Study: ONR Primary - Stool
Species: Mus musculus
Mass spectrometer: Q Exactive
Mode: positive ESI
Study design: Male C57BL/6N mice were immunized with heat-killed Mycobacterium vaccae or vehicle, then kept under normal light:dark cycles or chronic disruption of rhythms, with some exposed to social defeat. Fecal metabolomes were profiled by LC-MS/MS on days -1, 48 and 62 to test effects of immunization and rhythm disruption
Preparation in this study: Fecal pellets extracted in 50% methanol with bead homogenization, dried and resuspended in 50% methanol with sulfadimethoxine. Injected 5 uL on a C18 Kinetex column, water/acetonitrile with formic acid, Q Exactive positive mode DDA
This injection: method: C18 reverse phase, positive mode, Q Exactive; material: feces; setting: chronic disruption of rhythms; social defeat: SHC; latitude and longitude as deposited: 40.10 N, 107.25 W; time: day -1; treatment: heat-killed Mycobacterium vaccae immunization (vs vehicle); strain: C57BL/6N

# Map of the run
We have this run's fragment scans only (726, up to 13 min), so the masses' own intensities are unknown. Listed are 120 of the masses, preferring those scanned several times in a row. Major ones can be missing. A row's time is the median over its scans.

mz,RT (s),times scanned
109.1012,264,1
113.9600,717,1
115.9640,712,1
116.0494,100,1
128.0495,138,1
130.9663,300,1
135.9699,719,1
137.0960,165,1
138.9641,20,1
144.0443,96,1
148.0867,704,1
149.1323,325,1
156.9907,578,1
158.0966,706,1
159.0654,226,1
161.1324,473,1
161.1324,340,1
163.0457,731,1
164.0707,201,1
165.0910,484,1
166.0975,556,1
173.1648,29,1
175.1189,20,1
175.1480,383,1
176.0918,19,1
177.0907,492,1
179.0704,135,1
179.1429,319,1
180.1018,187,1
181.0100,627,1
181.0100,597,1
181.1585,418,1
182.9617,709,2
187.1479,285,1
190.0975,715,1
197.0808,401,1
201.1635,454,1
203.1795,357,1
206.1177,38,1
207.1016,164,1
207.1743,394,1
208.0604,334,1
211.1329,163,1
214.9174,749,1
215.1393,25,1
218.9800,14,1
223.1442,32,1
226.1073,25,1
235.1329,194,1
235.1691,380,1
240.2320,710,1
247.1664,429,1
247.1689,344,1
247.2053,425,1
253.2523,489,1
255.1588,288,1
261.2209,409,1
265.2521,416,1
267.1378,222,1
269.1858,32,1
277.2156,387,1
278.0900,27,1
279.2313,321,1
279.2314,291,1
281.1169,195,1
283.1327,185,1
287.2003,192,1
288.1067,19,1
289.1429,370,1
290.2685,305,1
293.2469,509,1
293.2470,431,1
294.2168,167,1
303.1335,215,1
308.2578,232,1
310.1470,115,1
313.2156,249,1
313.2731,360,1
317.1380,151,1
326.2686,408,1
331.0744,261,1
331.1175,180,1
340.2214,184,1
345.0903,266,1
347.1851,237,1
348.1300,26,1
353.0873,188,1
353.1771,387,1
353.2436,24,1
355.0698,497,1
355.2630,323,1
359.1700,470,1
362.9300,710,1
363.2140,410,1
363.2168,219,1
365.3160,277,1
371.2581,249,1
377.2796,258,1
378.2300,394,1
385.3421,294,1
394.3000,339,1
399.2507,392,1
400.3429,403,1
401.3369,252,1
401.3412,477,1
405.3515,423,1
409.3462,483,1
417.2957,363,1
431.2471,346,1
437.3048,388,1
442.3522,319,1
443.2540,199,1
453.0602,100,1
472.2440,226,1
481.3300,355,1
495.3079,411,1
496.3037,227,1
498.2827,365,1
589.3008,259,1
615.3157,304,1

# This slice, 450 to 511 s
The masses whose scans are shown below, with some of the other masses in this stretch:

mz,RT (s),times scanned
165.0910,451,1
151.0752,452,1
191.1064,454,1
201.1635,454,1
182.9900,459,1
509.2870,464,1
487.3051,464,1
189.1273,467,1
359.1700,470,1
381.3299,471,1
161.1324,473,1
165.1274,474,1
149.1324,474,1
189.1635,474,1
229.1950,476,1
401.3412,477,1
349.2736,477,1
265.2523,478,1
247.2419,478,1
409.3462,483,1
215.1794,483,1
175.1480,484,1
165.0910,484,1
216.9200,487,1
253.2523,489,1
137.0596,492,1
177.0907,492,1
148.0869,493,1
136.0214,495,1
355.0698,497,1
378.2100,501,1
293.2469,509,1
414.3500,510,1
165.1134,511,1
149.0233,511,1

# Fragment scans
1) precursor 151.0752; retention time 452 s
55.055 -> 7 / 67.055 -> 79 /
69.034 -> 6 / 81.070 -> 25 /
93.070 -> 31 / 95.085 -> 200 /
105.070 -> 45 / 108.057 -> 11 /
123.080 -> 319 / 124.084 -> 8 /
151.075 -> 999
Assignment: C9H11O2+; most likely C9H10O2 as [M+H]+. No structure assigned.
Candidates for C9H10O2 [M+H]+, with the chance of each: 2-Ethyl-4-(2-furanyl)-2-propenal, CCC(C=O)=Cc1ccco1, p=0.12; 2-methyl-3-(3-methylfuran-2-yl)prop-2-enal, CC(C=O)=Cc1occc1C, p=0.06; not listed, p=0.82

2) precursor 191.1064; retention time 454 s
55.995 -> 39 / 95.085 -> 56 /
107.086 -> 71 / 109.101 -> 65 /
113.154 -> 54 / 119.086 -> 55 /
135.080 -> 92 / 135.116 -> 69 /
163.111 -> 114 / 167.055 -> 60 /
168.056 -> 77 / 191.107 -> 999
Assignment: Composition C12H15O2+; not identified further.
Candidates for C12H14O2 [M+H]+, with the chance of each: 3,6,8-trimethyl-3,4-dihydrochromen-2-one, Cc1cc(C)c2c(c1)CC(C)C(=O)O2, p=0.22; CC1(C=CC=O)CCCc2ccoc21, p=0.12; 2-(furan-2-yl)-4,4-dimethylcyclohex-2-en-1-one, CC1(C)C=C(c2ccco2)C(=O)CC1, p=0.06; not listed, p=0.60

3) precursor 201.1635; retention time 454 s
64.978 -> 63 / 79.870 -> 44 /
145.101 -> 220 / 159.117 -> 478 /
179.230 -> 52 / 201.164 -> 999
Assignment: Composition C15H21+; not identified further.

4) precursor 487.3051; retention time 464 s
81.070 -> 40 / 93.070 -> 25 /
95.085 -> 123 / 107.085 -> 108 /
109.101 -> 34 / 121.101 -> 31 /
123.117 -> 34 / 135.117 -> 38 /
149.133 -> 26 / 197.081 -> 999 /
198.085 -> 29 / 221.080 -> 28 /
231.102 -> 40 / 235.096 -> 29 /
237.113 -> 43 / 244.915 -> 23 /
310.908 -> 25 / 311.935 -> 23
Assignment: Composition C29H43O6+; not identified further.

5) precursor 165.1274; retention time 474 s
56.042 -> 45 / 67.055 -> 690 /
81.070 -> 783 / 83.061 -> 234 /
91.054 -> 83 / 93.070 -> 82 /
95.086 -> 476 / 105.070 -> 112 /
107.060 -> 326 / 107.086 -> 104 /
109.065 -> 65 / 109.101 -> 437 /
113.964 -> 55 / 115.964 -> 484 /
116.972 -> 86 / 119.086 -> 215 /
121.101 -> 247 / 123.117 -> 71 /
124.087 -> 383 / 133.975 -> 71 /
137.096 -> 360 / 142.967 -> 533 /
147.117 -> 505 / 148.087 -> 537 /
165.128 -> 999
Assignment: Composition C11H17O+; not identified further.

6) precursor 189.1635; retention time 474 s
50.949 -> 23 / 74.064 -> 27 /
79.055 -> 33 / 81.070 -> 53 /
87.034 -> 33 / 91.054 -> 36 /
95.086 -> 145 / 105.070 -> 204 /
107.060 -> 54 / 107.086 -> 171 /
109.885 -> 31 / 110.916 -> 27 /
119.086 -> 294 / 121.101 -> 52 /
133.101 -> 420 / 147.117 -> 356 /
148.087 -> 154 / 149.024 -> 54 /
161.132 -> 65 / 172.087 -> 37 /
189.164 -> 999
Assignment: Composition C14H21+; not identified further.
Candidates for C14H22O [M+H-H2O]+, with the chance of each: C=C(C)C1CCC2(C)CCC(O)C=C2C1, p=0.09; CC1=CC2(C=CC(C)O2)C(C(C)C)CC1, p=0.03; 7,7-dimethyl-6-methylidenetricyclo[6.2.1.01,5]undecan-3-ol, C=C1C2CC(O)CC23CCC(C3)C1(C)C, p=0.03; not listed, p=0.85

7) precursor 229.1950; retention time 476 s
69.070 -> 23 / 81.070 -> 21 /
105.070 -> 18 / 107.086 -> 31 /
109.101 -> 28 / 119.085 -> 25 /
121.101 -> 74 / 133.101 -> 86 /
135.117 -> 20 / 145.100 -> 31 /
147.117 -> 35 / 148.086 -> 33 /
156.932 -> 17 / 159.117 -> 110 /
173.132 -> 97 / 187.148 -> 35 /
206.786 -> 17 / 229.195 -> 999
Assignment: Composition C17H25+; not identified further.

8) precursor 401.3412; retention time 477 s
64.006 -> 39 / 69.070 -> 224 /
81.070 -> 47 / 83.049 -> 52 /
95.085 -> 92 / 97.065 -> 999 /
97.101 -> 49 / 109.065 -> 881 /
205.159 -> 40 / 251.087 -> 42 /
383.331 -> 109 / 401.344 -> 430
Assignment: Composition C27H45O2+; not identified further. Class: Steroids and steroid derivatives.

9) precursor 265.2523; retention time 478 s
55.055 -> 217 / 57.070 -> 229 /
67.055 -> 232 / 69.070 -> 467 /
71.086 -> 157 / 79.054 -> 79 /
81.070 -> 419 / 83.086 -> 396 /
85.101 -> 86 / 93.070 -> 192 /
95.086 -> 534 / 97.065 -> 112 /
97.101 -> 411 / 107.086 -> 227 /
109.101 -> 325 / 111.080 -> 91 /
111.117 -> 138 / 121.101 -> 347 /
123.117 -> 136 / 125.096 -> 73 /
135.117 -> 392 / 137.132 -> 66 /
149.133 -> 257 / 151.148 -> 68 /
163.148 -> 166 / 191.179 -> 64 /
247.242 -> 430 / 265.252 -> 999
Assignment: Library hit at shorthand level: FA 18:1 | C18H34O2 | [M+H-H2O]+.

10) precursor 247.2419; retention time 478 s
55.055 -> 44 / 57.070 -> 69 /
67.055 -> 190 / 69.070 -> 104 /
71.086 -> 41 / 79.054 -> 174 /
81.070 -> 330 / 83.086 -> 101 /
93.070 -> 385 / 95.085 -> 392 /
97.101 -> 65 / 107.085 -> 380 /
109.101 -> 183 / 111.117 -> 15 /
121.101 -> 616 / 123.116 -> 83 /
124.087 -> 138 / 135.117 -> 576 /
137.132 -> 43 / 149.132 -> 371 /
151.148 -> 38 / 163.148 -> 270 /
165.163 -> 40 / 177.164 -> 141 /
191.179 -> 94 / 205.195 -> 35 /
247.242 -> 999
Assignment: Elutes with scan 9, and together they fit one molecule, C18H34O2, as [M+H-H2O]+ there and [M+H-2H2O]+ here. The ion is then C18H31+.

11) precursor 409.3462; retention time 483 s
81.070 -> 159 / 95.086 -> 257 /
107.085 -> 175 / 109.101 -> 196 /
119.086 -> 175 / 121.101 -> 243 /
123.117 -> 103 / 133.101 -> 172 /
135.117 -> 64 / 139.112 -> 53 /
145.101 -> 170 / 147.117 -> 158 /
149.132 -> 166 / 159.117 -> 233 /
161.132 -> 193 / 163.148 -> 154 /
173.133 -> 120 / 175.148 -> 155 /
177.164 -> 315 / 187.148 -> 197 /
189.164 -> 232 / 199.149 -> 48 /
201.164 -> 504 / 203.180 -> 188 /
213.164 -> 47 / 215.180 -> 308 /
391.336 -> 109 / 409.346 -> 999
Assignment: Composition C29H45O+; not identified further.

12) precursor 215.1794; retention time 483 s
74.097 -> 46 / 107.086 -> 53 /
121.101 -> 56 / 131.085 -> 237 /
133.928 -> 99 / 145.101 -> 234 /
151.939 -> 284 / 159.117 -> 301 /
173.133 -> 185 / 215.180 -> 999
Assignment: Composition C16H23+; not identified further.

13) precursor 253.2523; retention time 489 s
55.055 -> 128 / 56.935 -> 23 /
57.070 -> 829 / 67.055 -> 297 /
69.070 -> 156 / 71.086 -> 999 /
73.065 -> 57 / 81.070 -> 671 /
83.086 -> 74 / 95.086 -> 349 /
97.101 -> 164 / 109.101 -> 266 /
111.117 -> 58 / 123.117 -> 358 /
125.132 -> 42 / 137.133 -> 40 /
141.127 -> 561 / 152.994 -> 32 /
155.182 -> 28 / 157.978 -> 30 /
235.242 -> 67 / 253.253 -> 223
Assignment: Composition C17H33O+; not identified further.

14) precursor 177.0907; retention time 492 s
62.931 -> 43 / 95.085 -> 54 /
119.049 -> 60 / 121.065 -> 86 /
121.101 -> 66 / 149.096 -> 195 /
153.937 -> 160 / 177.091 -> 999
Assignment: Composition C11H13O2+; not identified further.
Candidates for C11H12O2 [M+H]+, with the chance of each: 3-(4-methoxyphenyl)-2-methylprop-2-enal, COc1ccc(C=C(C)C=O)cc1, p=0.14; not listed, p=0.86

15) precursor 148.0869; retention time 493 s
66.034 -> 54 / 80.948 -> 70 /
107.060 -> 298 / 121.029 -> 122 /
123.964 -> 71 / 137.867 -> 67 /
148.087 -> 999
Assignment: Composition C8H10N3+; not identified further.

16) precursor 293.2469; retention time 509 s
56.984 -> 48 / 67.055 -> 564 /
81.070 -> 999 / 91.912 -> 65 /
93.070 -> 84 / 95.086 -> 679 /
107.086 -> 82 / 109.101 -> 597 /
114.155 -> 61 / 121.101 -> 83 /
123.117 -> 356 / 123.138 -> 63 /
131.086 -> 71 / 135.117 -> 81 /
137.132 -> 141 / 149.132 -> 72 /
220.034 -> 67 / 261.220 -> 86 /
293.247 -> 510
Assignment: Composition C19H33O2+; not identified further.

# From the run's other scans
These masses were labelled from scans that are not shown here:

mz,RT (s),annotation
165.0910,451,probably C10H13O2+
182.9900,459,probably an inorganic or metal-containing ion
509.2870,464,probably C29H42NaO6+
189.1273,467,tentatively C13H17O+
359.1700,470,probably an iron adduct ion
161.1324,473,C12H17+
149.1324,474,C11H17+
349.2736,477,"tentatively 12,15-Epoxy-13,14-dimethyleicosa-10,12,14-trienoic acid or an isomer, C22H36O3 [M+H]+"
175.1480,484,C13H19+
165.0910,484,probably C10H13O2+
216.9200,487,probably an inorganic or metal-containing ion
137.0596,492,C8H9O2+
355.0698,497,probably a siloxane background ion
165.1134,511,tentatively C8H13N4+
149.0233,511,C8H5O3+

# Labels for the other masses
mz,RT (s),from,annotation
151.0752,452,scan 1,probably C9H10O2 [M+H]+
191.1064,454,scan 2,C12H15O2+
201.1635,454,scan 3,C15H21+
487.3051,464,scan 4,C29H43O6+
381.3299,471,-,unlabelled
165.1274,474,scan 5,C11H17O+
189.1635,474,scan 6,C14H21+
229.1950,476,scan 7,C17H25+
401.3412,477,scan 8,C27H45O2+
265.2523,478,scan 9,"putatively FA 18:1, C18H34O2 [M+H-H2O]+"
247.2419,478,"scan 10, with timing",probably [M+H-2H2O]+ of the molecule that gives 265.2523 (putatively FA 18:1)
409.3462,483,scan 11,C29H45O+
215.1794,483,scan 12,C16H23+
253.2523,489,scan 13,C17H33O+
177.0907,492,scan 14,C11H13O2+
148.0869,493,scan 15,C8H10N3+
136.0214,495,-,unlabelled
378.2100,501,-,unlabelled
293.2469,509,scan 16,C19H33O2+
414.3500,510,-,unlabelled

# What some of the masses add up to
- At 478 s, 2 masses probably come from one molecule, putatively FA 18:1 (C18H34O2): 265.2523 [M+H-H2O]+ and 247.2419 [M+H-2H2O]+.